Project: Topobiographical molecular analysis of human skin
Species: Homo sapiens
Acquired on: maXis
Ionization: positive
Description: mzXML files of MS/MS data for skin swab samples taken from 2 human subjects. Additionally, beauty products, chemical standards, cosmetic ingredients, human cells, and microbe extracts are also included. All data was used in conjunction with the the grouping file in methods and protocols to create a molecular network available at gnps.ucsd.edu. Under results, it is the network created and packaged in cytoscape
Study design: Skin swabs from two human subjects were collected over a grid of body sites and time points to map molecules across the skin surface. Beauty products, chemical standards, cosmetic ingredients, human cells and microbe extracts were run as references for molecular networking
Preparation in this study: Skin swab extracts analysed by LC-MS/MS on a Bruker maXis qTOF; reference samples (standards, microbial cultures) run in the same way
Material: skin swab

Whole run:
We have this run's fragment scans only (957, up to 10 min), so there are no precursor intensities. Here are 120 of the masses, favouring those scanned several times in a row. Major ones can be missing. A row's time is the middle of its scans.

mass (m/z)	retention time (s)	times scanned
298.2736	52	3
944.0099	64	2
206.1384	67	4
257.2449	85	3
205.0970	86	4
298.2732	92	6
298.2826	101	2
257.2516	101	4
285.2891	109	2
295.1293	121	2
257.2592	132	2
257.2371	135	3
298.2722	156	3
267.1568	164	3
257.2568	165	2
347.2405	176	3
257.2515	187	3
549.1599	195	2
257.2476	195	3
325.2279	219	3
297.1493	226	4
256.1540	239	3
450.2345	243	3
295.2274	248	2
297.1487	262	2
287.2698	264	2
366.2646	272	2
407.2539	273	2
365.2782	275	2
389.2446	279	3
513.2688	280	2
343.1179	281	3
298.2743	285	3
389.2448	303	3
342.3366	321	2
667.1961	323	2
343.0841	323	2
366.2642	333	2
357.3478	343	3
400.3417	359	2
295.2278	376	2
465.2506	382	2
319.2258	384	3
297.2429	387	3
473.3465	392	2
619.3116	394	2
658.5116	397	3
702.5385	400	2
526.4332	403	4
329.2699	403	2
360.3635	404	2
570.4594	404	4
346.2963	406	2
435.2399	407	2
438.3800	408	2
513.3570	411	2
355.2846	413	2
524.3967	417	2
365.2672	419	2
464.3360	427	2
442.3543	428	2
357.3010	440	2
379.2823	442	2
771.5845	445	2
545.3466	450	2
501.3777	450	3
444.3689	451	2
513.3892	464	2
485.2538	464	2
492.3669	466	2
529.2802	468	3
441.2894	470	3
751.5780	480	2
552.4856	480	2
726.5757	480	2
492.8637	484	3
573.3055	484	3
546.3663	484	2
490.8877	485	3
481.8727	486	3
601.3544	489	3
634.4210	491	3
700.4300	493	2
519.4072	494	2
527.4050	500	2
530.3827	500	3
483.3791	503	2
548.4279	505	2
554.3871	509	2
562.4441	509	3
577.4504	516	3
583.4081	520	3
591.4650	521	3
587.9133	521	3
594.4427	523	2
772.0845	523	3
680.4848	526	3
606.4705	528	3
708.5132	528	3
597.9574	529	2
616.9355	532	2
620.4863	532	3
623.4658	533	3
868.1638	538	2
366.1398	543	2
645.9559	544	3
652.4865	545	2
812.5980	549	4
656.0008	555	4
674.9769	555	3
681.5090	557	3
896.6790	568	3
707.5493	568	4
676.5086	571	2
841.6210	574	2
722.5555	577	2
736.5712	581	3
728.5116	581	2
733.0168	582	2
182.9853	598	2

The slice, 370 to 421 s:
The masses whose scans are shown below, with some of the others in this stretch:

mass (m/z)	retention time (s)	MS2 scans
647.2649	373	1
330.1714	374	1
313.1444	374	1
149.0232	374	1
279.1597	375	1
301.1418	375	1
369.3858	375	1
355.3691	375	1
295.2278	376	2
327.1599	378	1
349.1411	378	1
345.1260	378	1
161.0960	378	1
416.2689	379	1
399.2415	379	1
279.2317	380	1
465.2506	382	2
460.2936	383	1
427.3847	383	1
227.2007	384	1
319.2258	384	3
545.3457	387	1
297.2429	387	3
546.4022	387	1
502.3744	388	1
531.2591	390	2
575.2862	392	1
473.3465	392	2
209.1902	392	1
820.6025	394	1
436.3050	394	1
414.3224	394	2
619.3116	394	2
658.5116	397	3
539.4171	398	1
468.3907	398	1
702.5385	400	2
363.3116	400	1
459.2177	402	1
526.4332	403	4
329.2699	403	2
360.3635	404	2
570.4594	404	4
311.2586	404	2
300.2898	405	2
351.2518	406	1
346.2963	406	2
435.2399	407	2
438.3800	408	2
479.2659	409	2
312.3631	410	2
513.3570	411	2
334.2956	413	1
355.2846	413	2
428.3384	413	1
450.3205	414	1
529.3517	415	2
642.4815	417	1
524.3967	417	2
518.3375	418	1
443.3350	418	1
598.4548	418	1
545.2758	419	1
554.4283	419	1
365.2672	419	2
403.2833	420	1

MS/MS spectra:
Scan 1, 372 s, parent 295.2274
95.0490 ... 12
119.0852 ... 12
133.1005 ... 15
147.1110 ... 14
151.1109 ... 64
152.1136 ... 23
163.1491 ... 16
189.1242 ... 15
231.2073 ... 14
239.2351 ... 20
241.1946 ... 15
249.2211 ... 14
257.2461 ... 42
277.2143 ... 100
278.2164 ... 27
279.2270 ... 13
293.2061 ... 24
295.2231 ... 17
Composition C18H31O3+; not identified further. Estimated probability 0.99.
Annotated peaks: 95.0490 = C6H7O+; 119.0852 = C9H11+; 133.1005 = C10H13+; 151.1109 = C10H15O+; 163.1491 = C12H19+; 231.2073 = C17H27+; 239.2351 = C16H31O+; 241.1946 = C18H25+; 249.2211 = C17H29O+; 277.2143 = C18H29O2+; 295.2231 = C18H31O3+ (precursor)

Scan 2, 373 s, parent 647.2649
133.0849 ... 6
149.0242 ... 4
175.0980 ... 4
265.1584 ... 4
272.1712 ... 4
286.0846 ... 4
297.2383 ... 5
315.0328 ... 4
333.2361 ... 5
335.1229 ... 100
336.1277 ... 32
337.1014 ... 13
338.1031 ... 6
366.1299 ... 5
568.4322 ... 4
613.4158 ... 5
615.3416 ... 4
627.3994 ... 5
Ion formula probably C38H40NaO8+. A better scan would help confirm this. Estimated probability 0.79.

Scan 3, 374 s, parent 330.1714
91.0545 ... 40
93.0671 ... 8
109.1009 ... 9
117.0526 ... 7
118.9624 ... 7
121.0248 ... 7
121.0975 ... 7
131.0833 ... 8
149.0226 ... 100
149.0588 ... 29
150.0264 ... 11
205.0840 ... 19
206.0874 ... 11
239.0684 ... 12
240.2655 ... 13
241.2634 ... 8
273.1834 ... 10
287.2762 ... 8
Tentatively Benzyl butyl phthalate, CCCCOC(=O)c1ccccc1C(=O)OCc1ccccc1 or a related isomer (C19H20O4, [M+NH4]+). Estimated probability 0.58.
Annotated peaks: 91.0545 = C7H7+; 109.1009 = C8H13+; 117.0526 = C5H9O3+; 131.0833 = C10H11+; 149.0226 = C8H5O3+; 149.0588 = C9H9O2+; 205.0840 = C12H13O3+

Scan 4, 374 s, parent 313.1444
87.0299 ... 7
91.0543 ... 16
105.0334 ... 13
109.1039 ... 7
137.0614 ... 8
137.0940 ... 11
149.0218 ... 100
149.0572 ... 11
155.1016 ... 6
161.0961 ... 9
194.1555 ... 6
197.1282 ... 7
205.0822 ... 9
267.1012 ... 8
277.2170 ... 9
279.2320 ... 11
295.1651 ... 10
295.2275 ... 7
Comes out with scan 3, and the two masses fit one molecule, C19H20O4, as [M+NH4]+ there and [M+H]+ here. So this ion is probably C19H21O4+.
Possible structures for C19H20O4 [M+H]+ (probability): Benzyl butyl phthalate, CCCCOC(=O)c1ccccc1C(=O)OCc1ccccc1 0.19; 2-(1-phenylpentoxycarbonyl)benzoic acid, CCCCC(OC(=O)c1ccccc1C(=O)O)c1ccccc1 0.03; other 0.78
Annotated peaks: 91.0543 = C7H7+; 105.0334 = C7H5O+; 137.0940 = C9H13O+; 149.0218 = C8H5O3+; 149.0572 = C9H9O2+; 161.0961 = C11H13O+; 267.1012 = C17H15O3+

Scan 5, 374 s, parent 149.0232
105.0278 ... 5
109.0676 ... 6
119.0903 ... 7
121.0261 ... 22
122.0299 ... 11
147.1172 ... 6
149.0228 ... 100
Ion formula probably C8H5O3+. A better scan would help confirm this.

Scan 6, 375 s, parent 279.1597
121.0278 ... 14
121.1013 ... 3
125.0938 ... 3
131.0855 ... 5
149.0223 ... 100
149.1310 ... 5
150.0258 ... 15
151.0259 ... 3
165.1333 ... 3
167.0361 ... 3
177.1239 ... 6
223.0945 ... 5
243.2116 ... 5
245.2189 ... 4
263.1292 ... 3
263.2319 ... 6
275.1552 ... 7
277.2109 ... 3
C16H23O4+; most likely C16H22O4 as [M+H]+. No structure assigned. Estimated probability 0.84. Likely class: Benzene and substituted derivatives.
Possible structures for C16H22O4 [M+H]+ (probability): Octyl hydrogen phthalate, CCCCCCCCOC(=O)c1ccccc1C(=O)O 0.10; Diisobutyl phthalate, CC(C)COC(=O)c1ccccc1C(=O)OCC(C)C 0.06; Dibutyl phthalate, CCCCOC(=O)c1ccccc1C(=O)OCCCC 0.03; other 0.81
Annotated peaks: 121.0278 = C7H5O2+; 131.0855 = C10H11+; 149.0223 = C8H5O3+; 149.1310 = C11H17+; 223.0945 = C12H15O4+

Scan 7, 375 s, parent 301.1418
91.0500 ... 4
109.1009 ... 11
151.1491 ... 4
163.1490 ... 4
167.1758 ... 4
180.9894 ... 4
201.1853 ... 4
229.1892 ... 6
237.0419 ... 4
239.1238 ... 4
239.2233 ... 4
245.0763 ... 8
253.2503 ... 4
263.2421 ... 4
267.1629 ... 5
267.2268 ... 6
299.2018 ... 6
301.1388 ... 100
Comes out with scan 6, and together they fit one molecule, C16H22O4, as [M+H]+ there and [M+Na]+ here. That would make the ion C16H22NaO4+.

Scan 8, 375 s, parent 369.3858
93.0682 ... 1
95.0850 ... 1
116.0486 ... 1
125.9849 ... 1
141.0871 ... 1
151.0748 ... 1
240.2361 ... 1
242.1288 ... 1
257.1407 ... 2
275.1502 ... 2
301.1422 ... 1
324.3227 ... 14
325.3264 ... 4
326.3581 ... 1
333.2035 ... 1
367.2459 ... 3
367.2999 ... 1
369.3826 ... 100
Likely Stearamidopropyl dimethylamine, CCCCCCCCCCCCCCCCCC(=O)NCCCN(C)C or a close isomer (C23H48N2O, [M+H]+). Estimated probability 0.73. Likely class: Fatty Acyls. A better scan would help confirm this.
Annotated peaks: 93.0682 = C7H9+; 95.0850 = C7H11+; 324.3227 = C21H42NO+; 369.3826 = C23H49N2O+ (precursor)

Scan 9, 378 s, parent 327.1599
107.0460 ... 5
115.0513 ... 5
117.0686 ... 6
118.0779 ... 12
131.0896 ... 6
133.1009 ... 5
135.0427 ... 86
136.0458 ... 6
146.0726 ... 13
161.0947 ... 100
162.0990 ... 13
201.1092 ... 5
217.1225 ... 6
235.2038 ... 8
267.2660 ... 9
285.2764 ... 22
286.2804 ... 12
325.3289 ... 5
C20H23O4+; most likely C20H22O4 as [M+H]+. No structure assigned. Estimated probability 0.90.
Annotated peaks: 117.0686 = C9H9+; 133.1009 = C10H13+; 135.0427 = C8H7O2+; 161.0947 = C11H13O+; 201.1092 = C10H17O4+; 217.1225 = C14H17O2+

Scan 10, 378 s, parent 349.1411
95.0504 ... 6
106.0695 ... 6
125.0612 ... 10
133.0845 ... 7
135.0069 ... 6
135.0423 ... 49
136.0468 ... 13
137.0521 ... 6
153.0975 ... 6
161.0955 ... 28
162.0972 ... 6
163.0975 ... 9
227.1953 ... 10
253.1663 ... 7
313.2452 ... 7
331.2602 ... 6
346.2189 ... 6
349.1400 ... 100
Appears at about the same time as scan 9, and the two masses fit one molecule, C20H22O4, as [M+H]+ there and [M+Na]+ here. So this ion is probably C20H22NaO4+.
Annotated peaks: 95.0504 = C6H7O+; 161.0955 = C11H13O+; 163.0975 = C7H15O4+; 349.1400 = C20H22NaO4+ (precursor)

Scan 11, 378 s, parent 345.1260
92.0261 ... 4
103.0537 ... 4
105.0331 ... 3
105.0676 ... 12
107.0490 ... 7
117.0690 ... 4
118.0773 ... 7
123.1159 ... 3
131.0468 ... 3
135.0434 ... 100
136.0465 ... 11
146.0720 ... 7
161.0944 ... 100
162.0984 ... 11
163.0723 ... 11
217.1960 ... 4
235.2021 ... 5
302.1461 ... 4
Tentatively COc1ccc(C(=O)C(Cl)C(=O)c2ccc(C(C)(C)C)cc2)cc1 (C20H21ClO3, [M+H]+). Estimated probability 0.50.
Possible structures for C20H21ClO3 [M+H]+ (probability): COc1ccc(C(=O)C(Cl)C(=O)c2ccc(C(C)(C)C)cc2)cc1 0.50; other 0.50
Annotated peaks: 103.0537 = C8H7+; 105.0676 = C8H9+; 107.0490 = C7H7O+; 135.0434 = C8H7O2+; 161.0944 = C11H13O+

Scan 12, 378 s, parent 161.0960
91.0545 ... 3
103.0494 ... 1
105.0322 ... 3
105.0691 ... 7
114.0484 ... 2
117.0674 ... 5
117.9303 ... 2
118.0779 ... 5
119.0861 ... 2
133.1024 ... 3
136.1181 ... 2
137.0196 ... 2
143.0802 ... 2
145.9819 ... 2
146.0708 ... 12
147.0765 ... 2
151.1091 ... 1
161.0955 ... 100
Ion formula probably C11H13O+. Estimated probability 0.89.
Annotated peaks: 91.0545 = C7H7+; 105.0322 = C7H5O+; 105.0691 = C8H9+; 117.0674 = C9H9+; 119.0861 = C9H11+; 161.0955 = C11H13O+ (precursor)

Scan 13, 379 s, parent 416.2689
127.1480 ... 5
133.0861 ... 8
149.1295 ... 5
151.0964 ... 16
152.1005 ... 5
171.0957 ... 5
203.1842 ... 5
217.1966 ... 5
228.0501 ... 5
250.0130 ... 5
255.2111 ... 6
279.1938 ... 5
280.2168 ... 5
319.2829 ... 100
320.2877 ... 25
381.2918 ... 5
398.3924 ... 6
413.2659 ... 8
Tentatively 2-[2-(2-dodecoxyethoxy)ethoxy]ethyl hydrogen sulfate, CCCCCCCCCCCCOCCOCCOCCOS(=O)(=O)O or a related isomer (C18H38O7S, [M+NH4]+). Estimated probability 0.70.
Annotated peaks: 127.1480 = C9H19+; 133.0861 = C6H13O3+; 151.0964 = C6H15O4+; 217.1966 = C13H29S+; 255.2111 = C16H31S+; 279.1938 = C17H27O3+; 319.2829 = C18H39O4+

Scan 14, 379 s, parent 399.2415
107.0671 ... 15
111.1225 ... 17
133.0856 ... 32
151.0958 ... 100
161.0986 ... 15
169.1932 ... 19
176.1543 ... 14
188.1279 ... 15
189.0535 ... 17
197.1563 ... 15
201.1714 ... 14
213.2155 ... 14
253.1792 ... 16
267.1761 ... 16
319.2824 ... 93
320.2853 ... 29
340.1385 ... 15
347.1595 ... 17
Tentatively 2-[2-(2-dodecoxyethoxy)ethoxy]ethyl hydrogen sulfate, CCCCCCCCCCCCOCCOCCOCCOS(=O)(=O)O or a related isomer (C18H38O7S, [M+H]+). Estimated probability 0.68.
Annotated peaks: 133.0856 = C6H13O3+; 151.0958 = C6H15O4+; 161.0986 = C8H17OS+; 169.1932 = C12H25+; 253.1792 = C15H25O3+; 319.2824 = C18H39O4+

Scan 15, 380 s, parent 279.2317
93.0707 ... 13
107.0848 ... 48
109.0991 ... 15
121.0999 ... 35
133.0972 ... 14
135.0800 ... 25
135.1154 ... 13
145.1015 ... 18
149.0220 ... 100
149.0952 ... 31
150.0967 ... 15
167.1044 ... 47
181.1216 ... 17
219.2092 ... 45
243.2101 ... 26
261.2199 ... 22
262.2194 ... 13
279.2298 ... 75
Composition C18H31O2+; not identified further. Estimated probability 0.97.
Annotated peaks: 93.0707 = C7H9+; 107.0848 = C8H11+; 109.0991 = C8H13+; 121.0999 = C9H13+; 135.0800 = C9H11O+; 135.1154 = C10H15+; 145.1015 = C11H13+; 149.0952 = C10H13O+; 167.1044 = C10H15O2+; 181.1216 = C11H17O2+; 219.2092 = C16H27+; 243.2101 = C18H27+; 261.2199 = C18H29O+; 279.2298 = C18H31O2+ (precursor)

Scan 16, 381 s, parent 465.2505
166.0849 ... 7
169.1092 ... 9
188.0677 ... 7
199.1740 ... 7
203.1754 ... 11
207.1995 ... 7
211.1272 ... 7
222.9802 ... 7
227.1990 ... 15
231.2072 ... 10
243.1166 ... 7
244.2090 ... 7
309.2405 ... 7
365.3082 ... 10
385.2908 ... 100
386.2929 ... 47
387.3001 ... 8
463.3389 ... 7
Tentatively CCCCCCCCCCCCOCCOCCOCCOCCOS(=O)(=O)O or a related isomer (C20H42O8S, [M+Na]+). A better scan would help confirm this. Estimated probability 0.53.
Annotated peaks: 211.1272 = C10H20NaO3+; 227.1990 = C14H27O2+; 385.2908 = C20H42NaO5+

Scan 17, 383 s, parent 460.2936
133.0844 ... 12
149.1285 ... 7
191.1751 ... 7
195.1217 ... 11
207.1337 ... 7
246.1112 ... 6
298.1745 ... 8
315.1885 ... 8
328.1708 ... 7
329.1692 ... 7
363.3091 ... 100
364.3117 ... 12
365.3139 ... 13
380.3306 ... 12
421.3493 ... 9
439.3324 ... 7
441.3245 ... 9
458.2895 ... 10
Elutes with scan 16, and the two masses fit one molecule, C20H42O8S, as [M+Na]+ there and [M+NH4]+ here. Tentatively CCCCCCCCCCCCOCCOCCOCCOCCOS(=O)(=O)O or a related isomer (C20H42O8S, [M+NH4]+). Estimated probability 0.55. Likely class: Organic sulfuric acids and derivatives. A better scan would help confirm this.
Annotated peaks: 133.0844 = C6H13O3+; 195.1217 = C8H19O5+; 363.3091 = C20H43O5+

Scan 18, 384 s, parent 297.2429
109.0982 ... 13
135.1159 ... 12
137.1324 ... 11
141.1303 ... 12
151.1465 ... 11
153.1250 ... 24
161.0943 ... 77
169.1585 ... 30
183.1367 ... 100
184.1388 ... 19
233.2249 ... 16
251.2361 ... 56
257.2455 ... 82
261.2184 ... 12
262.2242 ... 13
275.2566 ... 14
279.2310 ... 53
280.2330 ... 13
Composition C18H33O3+; not identified further. Estimated probability 0.99.
Annotated peaks: 135.1159 = C10H15+; 137.1324 = C10H17+; 151.1465 = C11H19+; 153.1250 = C10H17O+; 161.0943 = C11H13O+; 169.1585 = C11H21O+; 183.1367 = C11H19O2+; 233.2249 = C17H29+; 251.2361 = C17H31O+; 261.2184 = C18H29O+; 279.2310 = C18H31O2+

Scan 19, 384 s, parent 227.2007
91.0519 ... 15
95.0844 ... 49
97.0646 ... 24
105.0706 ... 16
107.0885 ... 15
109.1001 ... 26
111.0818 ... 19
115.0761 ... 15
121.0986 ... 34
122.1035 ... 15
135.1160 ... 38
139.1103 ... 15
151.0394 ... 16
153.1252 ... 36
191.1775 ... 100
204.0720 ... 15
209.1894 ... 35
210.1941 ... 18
Composition C14H27O2+; not identified further. Estimated probability 0.99.
Possible structures for C14H26O2 [M+H]+ (probability): delta-Tetradecalactone, CCCCCCCCCC1CCCC(=O)O1 0.25; gamma-Tetradecalactone, CCCCCCCCCCC1CCC(=O)O1 0.07; other 0.68
Annotated peaks: 91.0519 = C7H7+; 95.0844 = C7H11+; 97.0646 = C6H9O+; 105.0706 = C8H9+; 109.1001 = C8H13+; 115.0761 = C6H11O2+; 121.0986 = C9H13+; 139.1103 = C9H15O+; 153.1252 = C10H17O+; 191.1775 = C14H23+; 209.1894 = C14H25O+

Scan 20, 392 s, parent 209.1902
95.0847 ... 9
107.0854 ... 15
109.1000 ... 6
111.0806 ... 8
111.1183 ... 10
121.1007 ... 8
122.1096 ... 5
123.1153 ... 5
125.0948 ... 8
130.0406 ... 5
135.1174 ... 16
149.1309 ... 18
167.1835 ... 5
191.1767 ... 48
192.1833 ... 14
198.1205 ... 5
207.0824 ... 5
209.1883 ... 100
Composition C14H25O+; not identified further. Estimated probability 1.00.
Annotated peaks: 95.0847 = C7H11+; 107.0854 = C8H11+; 109.1000 = C8H13+; 111.0806 = C7H11O+; 121.1007 = C9H13+; 123.1153 = C9H15+; 125.0948 = C8H13O+; 135.1174 = C10H15+; 149.1309 = C11H17+; 191.1767 = C14H23+; 209.1883 = C14H25O+ (precursor)

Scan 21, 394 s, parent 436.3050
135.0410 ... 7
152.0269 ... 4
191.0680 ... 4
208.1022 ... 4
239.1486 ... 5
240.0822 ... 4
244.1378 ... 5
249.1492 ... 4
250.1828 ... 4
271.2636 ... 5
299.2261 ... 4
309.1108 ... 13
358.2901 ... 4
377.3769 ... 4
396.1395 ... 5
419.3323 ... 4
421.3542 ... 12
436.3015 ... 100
Ion formula probably C23H43NNaO5+. This ion alone may not settle the call.

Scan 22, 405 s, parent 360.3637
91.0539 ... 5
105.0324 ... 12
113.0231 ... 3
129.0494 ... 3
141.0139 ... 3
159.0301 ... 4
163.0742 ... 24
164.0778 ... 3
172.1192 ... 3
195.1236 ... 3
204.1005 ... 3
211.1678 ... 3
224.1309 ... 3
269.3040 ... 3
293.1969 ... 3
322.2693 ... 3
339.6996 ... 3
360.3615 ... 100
Composition C25H46N+; not identified further. A better scan would help confirm this.

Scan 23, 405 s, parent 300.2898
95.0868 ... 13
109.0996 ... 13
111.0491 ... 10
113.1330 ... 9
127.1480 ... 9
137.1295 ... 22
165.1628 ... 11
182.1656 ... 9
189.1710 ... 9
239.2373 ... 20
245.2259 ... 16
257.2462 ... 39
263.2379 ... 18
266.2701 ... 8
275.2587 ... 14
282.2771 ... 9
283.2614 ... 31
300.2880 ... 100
Composition C18H38NO2+; not identified further. Estimated probability 0.97.
Annotated peaks: 95.0868 = C7H11+; 109.0996 = C8H13+; 113.1330 = C8H17+; 127.1480 = C9H19+; 239.2373 = C16H31O+; 257.2462 = C16H33O2+; 282.2771 = C18H36NO+; 283.2614 = C18H35O2+; 300.2880 = C18H38NO2+ (precursor)

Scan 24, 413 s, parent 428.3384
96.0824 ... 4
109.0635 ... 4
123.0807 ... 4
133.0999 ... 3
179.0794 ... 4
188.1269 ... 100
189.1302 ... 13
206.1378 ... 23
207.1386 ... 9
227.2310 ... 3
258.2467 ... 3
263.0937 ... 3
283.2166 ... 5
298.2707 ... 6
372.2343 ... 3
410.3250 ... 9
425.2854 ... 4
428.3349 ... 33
Ion formula probably C24H46NO5+. Estimated probability 0.61.
Annotated peaks: 109.0635 = C7H9O+; 188.1269 = C9H18NO3+; 206.1378 = C9H20NO4+; 298.2707 = C18H36NO2+; 410.3250 = C24H44NO4+; 428.3349 = C24H46NO5+ (precursor)

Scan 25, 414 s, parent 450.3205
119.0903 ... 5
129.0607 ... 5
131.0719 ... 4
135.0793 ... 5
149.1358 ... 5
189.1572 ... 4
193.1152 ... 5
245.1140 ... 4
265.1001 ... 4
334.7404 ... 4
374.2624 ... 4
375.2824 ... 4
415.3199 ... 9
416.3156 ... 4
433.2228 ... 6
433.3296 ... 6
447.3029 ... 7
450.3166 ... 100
Ion formula probably C24H45NNaO5+. This ion alone may not settle the call.

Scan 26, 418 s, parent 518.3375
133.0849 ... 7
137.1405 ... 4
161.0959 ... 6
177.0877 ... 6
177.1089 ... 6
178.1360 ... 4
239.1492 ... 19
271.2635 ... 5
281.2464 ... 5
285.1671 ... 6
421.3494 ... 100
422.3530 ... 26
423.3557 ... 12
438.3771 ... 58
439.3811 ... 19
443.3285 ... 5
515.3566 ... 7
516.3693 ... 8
Tentatively CCCCCCCCCCCCCOCCOCCOCCOCCOCCOS(=O)(=O)O or a related isomer (C23H48O9S, [M+NH4]+). Estimated probability 0.59.
Annotated peaks: 133.0849 = C6H13O3+; 161.0959 = C11H13O+; 239.1492 = C10H23O6+; 271.2635 = C17H35O2+; 281.2464 = C18H33O2+; 421.3494 = C23H49O6+

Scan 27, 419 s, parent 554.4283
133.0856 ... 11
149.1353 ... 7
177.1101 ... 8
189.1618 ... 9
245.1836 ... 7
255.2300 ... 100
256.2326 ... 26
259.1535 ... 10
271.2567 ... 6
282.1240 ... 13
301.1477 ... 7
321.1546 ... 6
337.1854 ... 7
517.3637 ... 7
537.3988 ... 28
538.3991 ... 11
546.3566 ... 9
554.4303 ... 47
Tentatively CCCCCCCCCCCCCC(=O)OCCOCCOCCOCCOCCOCCOCCO or a related isomer (C28H56O9, [M+NH4]+). A better scan would help confirm this. Estimated probability 0.67.
Annotated peaks: 133.0856 = C6H13O3+; 177.1101 = C8H17O4+; 189.1618 = C14H21+; 255.2300 = C16H31O2+; 259.1535 = C13H23O5+; 301.1477 = C11H25O9+; 537.3988 = C28H57O9+

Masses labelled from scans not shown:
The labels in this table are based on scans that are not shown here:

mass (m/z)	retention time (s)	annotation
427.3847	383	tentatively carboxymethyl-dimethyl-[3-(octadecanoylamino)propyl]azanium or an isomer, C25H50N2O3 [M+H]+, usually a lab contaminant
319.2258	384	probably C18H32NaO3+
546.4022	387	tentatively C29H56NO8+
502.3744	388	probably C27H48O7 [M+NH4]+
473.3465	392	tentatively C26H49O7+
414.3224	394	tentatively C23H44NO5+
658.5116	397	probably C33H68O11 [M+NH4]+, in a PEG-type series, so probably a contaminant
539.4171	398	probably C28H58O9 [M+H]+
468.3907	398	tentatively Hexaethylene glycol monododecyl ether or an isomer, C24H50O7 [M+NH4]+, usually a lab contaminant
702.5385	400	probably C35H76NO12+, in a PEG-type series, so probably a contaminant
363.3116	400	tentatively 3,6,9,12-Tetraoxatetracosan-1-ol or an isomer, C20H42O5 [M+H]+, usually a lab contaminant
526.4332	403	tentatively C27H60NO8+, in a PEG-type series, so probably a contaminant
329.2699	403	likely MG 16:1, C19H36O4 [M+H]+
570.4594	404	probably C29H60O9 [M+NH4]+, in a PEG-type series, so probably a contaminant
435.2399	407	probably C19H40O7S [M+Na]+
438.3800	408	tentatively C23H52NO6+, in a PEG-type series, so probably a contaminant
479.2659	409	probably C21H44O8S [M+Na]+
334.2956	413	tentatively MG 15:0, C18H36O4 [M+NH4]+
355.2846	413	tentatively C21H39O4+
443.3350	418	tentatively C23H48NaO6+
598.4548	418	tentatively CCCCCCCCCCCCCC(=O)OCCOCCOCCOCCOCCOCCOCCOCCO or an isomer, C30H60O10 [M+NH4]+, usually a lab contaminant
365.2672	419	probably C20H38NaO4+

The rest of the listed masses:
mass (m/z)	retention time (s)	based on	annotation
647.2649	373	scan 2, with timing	probably [2M+Na]+ of the molecule that gives 330.1714 (tentatively Benzyl butyl phthalate or an isomer), usually a lab contaminant
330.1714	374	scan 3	tentatively Benzyl butyl phthalate or an isomer, C19H20O4 [M+NH4]+, usually a lab contaminant
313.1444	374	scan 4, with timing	probably [M+H]+ of the molecule that gives 330.1714 (tentatively Benzyl butyl phthalate or an isomer), usually a lab contaminant
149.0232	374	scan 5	tentatively C8H5O3+
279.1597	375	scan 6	probably C16H22O4 [M+H]+
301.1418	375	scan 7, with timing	probably [M+Na]+ of the molecule that gives 279.1597 (C16H22O4)
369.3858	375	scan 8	likely Stearamidopropyl dimethylamine or an isomer, C23H48N2O [M+H]+, usually a lab contaminant
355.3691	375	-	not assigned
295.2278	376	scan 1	C18H31O3+
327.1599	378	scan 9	probably C20H22O4 [M+H]+
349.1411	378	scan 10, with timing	probably [M+Na]+ of the molecule that gives 327.1599 (C20H22O4)
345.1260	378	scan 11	tentatively COc1ccc(C(=O)C(Cl)C(=O)c2ccc(C(C)(C)C)cc2)cc1, C20H21ClO3 [M+H]+
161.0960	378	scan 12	tentatively C11H13O+
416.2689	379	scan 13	tentatively 2-[2-(2-dodecoxyethoxy)ethoxy]ethyl hydrogen sulfate or an isomer, C18H38O7S [M+NH4]+, usually a lab contaminant
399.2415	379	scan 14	tentatively 2-[2-(2-dodecoxyethoxy)ethoxy]ethyl hydrogen sulfate or an isomer, C18H38O7S [M+H]+, usually a lab contaminant
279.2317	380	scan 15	C18H31O2+
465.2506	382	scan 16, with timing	probably [M+Na]+ of the molecule that gives 460.2936 (tentatively CCCCCCCCCCCCOCCOCCOCCOCCOS(=O)(=O)O or an isomer), usually a lab contaminant
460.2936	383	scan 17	tentatively CCCCCCCCCCCCOCCOCCOCCOCCOS(=O)(=O)O or an isomer, C20H42O8S [M+NH4]+, usually a lab contaminant
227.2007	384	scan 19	C14H27O2+
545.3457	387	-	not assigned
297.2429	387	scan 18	C18H33O3+
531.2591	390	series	likely a PEG-type polymer or detergent, one of a series with steps of C2H4O
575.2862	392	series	likely a PEG-type polymer or detergent, one of a series with steps of C2H4O
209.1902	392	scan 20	C14H25O+
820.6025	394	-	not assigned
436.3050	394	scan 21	tentatively C23H43NNaO5+
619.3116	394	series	likely a PEG-type polymer or detergent, one of a series with steps of C2H4O
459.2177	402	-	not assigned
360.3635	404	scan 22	probably C25H46N+
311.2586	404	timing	probably [M+H-H2O]+ of the molecule that gives 329.2699 (likely MG 16:1)
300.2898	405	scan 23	C18H38NO2+
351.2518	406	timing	probably [M+Na]+ of the molecule that gives 329.2699 (likely MG 16:1)
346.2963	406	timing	probably [M+NH4]+ of the molecule that gives 329.2699 (likely MG 16:1)
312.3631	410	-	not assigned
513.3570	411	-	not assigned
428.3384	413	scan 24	tentatively C24H46NO5+
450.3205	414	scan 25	tentatively C24H45NNaO5+
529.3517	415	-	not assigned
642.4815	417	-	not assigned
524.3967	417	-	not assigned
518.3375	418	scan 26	tentatively CCCCCCCCCCCCCOCCOCCOCCOCCOCCOS(=O)(=O)O or an isomer, C23H48O9S [M+NH4]+, usually a lab contaminant
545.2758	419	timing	probably [M+2Na-H]+ of the molecule that gives 518.3375 (tentatively CCCCCCCCCCCCCOCCOCCOCCOCCOCCOS(=O)(=O)O or an isomer), usually a lab contaminant
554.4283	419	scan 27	tentatively CCCCCCCCCCCCCC(=O)OCCOCCOCCOCCOCCOCCOCCO or an isomer, C28H56O9 [M+NH4]+, usually a lab contaminant
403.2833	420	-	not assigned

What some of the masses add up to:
- At 374 s, 3 masses probably come from one molecule, tentatively Benzyl butyl phthalate or an isomer (C19H20O4), usually a lab contaminant: 330.1714 [M+NH4]+, 313.1444 [M+H]+ and 647.2649 [2M+Na]+.
- At 375 s, 2 masses probably come from one molecule, C16H22O4: 279.1597 [M+H]+ and 301.1418 [M+Na]+.
- At 378 s, 2 masses probably come from one molecule, C20H22O4: 327.1599 [M+H]+ and 349.1411 [M+Na]+.
- At 383 s, 2 masses probably come from one molecule, tentatively CCCCCCCCCCCCOCCOCCOCCOCCOS(=O)(=O)O or an isomer (C20H42O8S), usually a lab contaminant: 460.2936 [M+NH4]+ and 465.2506 [M+Na]+.
- At 403 s, 4 masses probably come from one molecule, likely MG 16:1 (C19H36O4): 329.2699 [M+H]+, 351.2518 [M+Na]+, 346.2963 [M+NH4]+ and 311.2586 [M+H-H2O]+.
- At 418 s, 2 masses probably come from one molecule, tentatively CCCCCCCCCCCCCOCCOCCOCCOCCOCCOS(=O)(=O)O or an isomer (C23H48O9S), usually a lab contaminant: 518.3375 [M+NH4]+ and 545.2758 [M+2Na-H]+.